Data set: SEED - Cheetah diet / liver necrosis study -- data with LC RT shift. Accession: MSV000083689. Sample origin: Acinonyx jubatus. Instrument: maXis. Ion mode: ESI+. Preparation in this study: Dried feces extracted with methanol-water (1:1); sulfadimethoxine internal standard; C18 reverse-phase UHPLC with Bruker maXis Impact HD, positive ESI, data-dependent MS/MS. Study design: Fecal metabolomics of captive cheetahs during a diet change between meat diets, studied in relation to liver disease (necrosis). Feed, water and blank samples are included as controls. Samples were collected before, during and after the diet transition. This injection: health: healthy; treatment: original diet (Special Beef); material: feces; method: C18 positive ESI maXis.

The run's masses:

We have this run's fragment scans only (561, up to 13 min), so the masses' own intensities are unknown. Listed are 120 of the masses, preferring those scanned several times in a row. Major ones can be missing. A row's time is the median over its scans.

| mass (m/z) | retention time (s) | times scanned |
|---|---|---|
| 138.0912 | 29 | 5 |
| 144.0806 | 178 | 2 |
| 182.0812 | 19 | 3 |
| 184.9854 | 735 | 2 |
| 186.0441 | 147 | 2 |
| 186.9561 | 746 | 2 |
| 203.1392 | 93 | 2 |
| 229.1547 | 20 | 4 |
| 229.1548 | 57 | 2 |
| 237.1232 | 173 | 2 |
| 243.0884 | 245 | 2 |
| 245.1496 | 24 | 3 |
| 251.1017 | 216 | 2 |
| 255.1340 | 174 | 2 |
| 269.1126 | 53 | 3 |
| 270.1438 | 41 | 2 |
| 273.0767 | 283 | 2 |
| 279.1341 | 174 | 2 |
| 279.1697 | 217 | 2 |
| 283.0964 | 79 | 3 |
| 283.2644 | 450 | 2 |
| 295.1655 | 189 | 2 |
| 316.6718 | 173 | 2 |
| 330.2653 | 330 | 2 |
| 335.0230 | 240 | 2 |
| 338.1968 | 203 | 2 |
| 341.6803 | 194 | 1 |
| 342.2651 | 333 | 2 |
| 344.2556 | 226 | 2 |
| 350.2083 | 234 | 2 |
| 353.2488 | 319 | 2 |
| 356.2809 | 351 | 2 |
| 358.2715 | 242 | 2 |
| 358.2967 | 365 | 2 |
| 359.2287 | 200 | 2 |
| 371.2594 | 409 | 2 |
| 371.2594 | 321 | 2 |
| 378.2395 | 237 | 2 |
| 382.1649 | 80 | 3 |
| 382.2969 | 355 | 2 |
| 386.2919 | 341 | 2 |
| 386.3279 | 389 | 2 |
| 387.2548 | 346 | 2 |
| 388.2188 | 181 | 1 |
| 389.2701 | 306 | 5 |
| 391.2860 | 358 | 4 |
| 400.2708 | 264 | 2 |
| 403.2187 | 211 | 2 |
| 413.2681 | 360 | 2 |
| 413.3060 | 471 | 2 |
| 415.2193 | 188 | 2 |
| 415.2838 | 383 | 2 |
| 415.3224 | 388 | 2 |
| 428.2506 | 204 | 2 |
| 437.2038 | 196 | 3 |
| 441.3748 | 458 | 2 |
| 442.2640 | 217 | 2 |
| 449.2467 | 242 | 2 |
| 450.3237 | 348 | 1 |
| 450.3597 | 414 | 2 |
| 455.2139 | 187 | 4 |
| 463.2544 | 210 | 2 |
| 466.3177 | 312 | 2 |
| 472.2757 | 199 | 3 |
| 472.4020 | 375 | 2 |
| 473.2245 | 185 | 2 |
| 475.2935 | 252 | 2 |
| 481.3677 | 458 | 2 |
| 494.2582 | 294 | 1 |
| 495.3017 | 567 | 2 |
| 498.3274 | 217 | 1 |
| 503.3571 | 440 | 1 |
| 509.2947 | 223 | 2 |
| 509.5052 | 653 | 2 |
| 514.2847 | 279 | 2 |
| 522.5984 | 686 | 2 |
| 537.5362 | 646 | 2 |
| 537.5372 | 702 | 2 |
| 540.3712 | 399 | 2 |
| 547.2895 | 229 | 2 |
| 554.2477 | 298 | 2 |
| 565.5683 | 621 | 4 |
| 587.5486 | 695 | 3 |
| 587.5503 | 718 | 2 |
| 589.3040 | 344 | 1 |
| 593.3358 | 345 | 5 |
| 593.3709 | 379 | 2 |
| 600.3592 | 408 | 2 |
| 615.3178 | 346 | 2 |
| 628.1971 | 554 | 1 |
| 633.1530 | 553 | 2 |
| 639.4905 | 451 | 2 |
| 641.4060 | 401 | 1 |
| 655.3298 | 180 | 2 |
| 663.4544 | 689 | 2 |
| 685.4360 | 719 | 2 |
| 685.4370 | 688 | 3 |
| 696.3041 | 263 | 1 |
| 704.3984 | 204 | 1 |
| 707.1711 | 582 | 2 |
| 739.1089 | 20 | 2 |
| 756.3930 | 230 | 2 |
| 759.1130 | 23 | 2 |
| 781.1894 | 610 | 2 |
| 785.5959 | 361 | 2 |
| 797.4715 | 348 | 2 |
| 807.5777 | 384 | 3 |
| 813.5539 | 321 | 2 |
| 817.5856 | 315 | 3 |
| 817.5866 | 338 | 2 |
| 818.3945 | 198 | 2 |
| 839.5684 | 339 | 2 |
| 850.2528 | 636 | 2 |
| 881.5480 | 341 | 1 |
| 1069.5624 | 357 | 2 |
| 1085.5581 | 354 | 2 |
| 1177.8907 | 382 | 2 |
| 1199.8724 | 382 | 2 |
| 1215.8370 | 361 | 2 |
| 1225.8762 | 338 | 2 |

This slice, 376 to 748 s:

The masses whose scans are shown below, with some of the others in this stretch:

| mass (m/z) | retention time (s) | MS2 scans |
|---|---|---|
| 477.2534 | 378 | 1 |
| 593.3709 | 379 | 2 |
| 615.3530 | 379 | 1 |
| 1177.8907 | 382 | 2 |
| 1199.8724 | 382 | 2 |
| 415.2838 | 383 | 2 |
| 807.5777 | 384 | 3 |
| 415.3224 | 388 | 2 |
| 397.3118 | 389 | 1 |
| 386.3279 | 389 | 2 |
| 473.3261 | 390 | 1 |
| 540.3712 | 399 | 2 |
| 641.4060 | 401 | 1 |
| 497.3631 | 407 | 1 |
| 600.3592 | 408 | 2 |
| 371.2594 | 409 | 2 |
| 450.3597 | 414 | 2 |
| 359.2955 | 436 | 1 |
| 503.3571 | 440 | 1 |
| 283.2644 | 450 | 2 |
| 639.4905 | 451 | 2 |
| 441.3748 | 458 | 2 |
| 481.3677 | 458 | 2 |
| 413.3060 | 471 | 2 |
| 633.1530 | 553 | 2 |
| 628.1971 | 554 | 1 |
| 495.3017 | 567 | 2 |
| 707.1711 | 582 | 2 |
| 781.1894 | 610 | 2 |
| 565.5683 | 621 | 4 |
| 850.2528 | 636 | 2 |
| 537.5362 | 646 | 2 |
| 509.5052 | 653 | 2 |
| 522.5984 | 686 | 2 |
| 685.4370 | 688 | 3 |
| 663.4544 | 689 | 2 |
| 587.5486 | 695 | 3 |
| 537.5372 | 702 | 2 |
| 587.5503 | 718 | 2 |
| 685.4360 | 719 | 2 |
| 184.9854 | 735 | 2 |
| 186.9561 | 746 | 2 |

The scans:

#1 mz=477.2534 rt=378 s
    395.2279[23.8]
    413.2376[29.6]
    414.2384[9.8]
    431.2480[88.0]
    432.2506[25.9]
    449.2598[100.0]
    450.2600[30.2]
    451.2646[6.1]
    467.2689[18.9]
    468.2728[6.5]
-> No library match. No confident formula. Mass differences fit CO to 449.2598, CH2O2 to 431.2480, CH2O2 + H2O to 413.2376.

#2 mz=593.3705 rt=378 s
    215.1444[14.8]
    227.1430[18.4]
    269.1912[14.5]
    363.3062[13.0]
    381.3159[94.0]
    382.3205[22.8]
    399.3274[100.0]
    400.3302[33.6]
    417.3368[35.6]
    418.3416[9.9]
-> Ion C33H53O9+, likely [M+H]+ of C33H52O9; structure open. Estimated probability 0.75.
Peak formulas, by exact mass:
- 215.1444: C15H19O+
- 269.1912: C19H25O+
- 363.3062: C27H39+
- 381.3159: C27H41O+
- 399.3274: C27H43O2+
- 417.3368: C27H45O3+

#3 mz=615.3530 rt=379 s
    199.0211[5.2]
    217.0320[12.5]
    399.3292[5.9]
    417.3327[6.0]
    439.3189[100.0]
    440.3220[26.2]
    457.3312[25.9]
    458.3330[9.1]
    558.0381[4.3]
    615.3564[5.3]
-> Elutes with scan 2, and the two masses fit one molecule, C33H52O9, as [M+H]+ there and [M+Na]+ here. That would make the ion C33H52NaO9+.
Chance of each structure for C33H52O9 [M+Na]+:
- C=C1CCC(O)CC1=CC=C1CCCC2(C)C1CCC2C(C)CCC(OC1OC(C(=O)O)C(O)C(O)C1O)C(C)(C)O 18%
- something else 82%
Peak formulas, by exact mass:
- 217.0320: C6H10NaO7+
- 399.3292: C27H43O2+
- 439.3189: C27H44NaO3+
- 615.3564: precursor

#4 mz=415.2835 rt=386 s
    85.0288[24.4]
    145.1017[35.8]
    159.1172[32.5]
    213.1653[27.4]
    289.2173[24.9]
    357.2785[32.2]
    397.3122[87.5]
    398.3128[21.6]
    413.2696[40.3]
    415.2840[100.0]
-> The ion is C24H40NaO4+. Estimated probability 1.00.
Peak formulas, by exact mass:
- 85.0288: C4H5O2+
- 145.1017: C11H13+
- 159.1172: C12H15+
- 213.1653: C16H21+
- 289.2173: C19H29O2+
- 357.2785: C22H38NaO2+ loss of C2H2O2
- 415.2840: precursor

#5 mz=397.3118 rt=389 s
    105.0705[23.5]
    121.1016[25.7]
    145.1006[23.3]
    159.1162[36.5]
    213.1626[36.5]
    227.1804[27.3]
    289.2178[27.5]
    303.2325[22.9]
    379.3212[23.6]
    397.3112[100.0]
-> The ion is C27H41O2+. A better scan would help confirm this.

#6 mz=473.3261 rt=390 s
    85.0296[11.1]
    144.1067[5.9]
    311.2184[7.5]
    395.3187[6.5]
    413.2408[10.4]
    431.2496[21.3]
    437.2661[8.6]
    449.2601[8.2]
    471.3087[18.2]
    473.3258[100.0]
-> The ion is C27H46NaO5+. A better scan would help confirm this.

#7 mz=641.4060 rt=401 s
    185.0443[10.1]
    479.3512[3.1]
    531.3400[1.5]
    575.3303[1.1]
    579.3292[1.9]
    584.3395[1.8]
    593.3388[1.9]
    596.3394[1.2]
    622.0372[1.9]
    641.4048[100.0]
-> Ion C36H58NaO8+, likely [M+Na]+ of C36H58O8; structure open. A better scan would help confirm this. Estimated probability 0.88.
Chance of each structure for C36H58O8 [M+Na]+:
- CC1(C)CCC2(C(=O)OC3OC(CO)C(O)C(O)C3O)CCC3(C)C(=CCC4C5(C)CCC(O)C(C)(C)C5CCC43C)C2C1 18%
- Clavaric acid, CC(CCC(O)C(C)(C)O)C1CCC2(C)C3=C(CCC12C)C1(C)CC(OC(=O)CC(C)(O)CC(=O)O)C(=O)C(C)(C)C1CC3 12%
- CC1CCC2(C(=O)OC3OC(CO)C(O)C(O)C3O)CCC3(C)C(=CCC4C5(C)CCC(O)C(C)(C)C5CCC43C)C2C1C 8%
- something else 62%
Peak formulas, by exact mass:
- 185.0443: C8H9O5+
- 479.3512: C30H48NaO3+
- 641.4048: precursor

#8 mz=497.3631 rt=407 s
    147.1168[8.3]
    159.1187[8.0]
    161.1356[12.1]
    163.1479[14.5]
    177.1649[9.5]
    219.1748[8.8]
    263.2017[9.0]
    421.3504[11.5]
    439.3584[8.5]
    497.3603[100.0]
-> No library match. No confident formula. Low-mass fragments fit 147.1168 C11H15+.

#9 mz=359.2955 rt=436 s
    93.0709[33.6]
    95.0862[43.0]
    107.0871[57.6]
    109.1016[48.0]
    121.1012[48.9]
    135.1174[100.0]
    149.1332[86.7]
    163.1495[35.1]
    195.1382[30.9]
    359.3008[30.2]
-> Tentatively Lithocholic acid, CC(CCC(=O)O)C1CCC2C3CCC4CC(O)CCC4(C)C3CCC12C (C24H40O3, [M+H-H2O]+). Estimated probability 0.59.
Chance of each structure for C24H40O3 [M+H-H2O]+:
- Lithocholic acid, CC(CCC(=O)O)C1CCC2C3CCC4CC(O)CCC4(C)C3CCC12C 59%
- CC(CCC(=O)O)C1CCC2C3CCC4CCCC(O)C4(C)C3CCC12C 4%
- 7alpha-Hydroxy-5beta-cholan-24-oic Acid, CC(CCC(=O)O)C1CCC2C3C(O)CC4CCCCC4(C)C3CCC12C 3%
- something else 34%
Peak formulas, by exact mass:
- 93.0709: C7H9+
- 95.0862: C7H11+
- 109.1016: C8H13+
- 121.1012: C9H13+
- 135.1174: C10H15+
- 149.1332: C11H17+
- 163.1495: C12H19+
- 195.1382: C12H19O2+

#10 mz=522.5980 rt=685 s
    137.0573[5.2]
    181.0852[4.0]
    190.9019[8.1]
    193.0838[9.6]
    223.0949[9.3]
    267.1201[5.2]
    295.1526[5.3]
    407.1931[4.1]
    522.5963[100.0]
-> Best ion formula, uncertain: C36H76N+. A better scan would help confirm this.

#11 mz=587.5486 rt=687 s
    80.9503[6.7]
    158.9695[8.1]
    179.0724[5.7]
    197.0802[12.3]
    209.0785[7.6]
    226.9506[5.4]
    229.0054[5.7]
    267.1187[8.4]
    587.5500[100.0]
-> Best ion formula, uncertain: C36H72N2NaO2+. Another ion of the same compound would help confirm this.

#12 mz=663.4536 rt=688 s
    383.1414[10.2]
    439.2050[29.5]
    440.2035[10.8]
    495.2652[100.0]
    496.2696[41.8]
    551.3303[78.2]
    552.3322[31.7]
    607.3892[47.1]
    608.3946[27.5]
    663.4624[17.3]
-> Best ion formula, uncertain: C42H64O4P+. Another ion of the same compound would help confirm this.

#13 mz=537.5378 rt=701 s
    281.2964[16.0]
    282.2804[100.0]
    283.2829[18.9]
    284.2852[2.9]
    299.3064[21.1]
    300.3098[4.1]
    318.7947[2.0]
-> Tentatively N-[2-(hexadecanoylamino)ethyl]hexadecanamide, CCCCCCCCCCCCCCCC(=O)NCCNC(=O)CCCCCCCCCCCCCCC or a related isomer (C34H68N2O2, [M+H]+). Estimated probability 0.68.
Peak formulas, by exact mass:
- 281.2964: C18H37N2+
- 282.2804: C18H36NO+
- 299.3064: C18H39N2O+

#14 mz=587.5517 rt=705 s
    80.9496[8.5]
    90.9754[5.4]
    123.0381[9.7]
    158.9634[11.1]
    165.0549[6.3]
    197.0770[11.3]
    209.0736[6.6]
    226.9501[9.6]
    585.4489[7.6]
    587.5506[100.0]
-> Best ion formula, uncertain: C36H72N2NaO2+. Another ion of the same compound would help confirm this.

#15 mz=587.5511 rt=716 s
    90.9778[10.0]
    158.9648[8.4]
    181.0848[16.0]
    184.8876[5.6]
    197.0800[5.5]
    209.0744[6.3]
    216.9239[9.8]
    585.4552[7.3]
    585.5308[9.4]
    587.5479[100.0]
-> Reads as inorganic or metal-containing ion. A better scan would help confirm this. Estimated probability 0.78.

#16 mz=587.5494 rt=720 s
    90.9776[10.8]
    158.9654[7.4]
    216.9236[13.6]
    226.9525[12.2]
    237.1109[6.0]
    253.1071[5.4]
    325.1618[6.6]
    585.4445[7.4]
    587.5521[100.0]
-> Reads as inorganic or metal-containing ion. Estimated probability 0.80.

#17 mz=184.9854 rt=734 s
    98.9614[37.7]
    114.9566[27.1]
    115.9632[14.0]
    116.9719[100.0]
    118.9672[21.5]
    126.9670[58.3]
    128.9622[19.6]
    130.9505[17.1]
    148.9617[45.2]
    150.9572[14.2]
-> Reads as inorganic or metal-containing ion. Estimated probability 0.80.

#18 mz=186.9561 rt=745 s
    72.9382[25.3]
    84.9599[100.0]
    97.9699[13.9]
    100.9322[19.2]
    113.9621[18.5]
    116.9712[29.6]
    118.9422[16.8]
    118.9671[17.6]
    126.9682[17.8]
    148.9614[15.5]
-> Reads as inorganic or metal-containing ion. Estimated probability 0.80.

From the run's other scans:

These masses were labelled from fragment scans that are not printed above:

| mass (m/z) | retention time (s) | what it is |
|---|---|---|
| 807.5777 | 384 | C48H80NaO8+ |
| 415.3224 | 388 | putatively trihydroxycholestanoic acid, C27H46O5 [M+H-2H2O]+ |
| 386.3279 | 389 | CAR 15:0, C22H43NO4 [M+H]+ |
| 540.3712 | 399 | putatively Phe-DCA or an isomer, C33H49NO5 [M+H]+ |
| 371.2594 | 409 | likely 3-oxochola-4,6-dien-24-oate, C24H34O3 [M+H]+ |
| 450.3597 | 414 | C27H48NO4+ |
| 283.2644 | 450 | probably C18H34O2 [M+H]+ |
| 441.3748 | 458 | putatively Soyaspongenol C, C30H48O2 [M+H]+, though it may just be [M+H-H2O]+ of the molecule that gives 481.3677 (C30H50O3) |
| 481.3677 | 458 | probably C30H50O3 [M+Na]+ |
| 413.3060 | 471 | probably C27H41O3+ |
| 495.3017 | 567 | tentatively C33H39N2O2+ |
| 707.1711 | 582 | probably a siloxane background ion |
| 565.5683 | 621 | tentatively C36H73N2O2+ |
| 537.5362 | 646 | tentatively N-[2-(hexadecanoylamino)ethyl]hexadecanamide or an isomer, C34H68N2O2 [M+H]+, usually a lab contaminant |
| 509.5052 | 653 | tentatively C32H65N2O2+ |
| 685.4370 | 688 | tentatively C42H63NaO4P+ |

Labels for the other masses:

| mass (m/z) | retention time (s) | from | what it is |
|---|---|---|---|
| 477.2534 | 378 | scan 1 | unlabelled |
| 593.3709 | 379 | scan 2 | probably C33H52O9 [M+H]+ |
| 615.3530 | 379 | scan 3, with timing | probably [M+Na]+ of the molecule that gives 593.3709 (C33H52O9) |
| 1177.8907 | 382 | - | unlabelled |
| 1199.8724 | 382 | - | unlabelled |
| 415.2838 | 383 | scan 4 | C24H40NaO4+ |
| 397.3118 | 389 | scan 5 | probably C27H41O2+ |
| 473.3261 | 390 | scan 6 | probably C27H46NaO5+ |
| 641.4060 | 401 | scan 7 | probably C36H58O8 [M+Na]+ |
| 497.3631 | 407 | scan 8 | unlabelled |
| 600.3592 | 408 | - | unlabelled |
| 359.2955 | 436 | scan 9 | tentatively Lithocholic acid, C24H40O3 [M+H-H2O]+ |
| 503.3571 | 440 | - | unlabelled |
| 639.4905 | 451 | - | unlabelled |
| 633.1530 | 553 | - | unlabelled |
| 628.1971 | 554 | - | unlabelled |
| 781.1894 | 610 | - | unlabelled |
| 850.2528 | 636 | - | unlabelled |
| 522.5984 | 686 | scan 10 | tentatively C36H76N+ |
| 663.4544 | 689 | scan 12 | tentatively C42H64O4P+ |
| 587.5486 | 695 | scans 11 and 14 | tentatively C36H72N2NaO2+ |
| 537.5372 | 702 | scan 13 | tentatively N-[2-(hexadecanoylamino)ethyl]hexadecanamide or an isomer, C34H68N2O2 [M+H]+, usually a lab contaminant |
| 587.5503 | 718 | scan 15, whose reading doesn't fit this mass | unlabelled |
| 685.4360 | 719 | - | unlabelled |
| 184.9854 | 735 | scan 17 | probably an inorganic or metal-containing ion |
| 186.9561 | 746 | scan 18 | probably an inorganic or metal-containing ion |

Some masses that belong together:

- At 379 s, 2 masses probably come from one molecule, C33H52O9: 593.3709 [M+H]+ and 615.3530 [M+Na]+.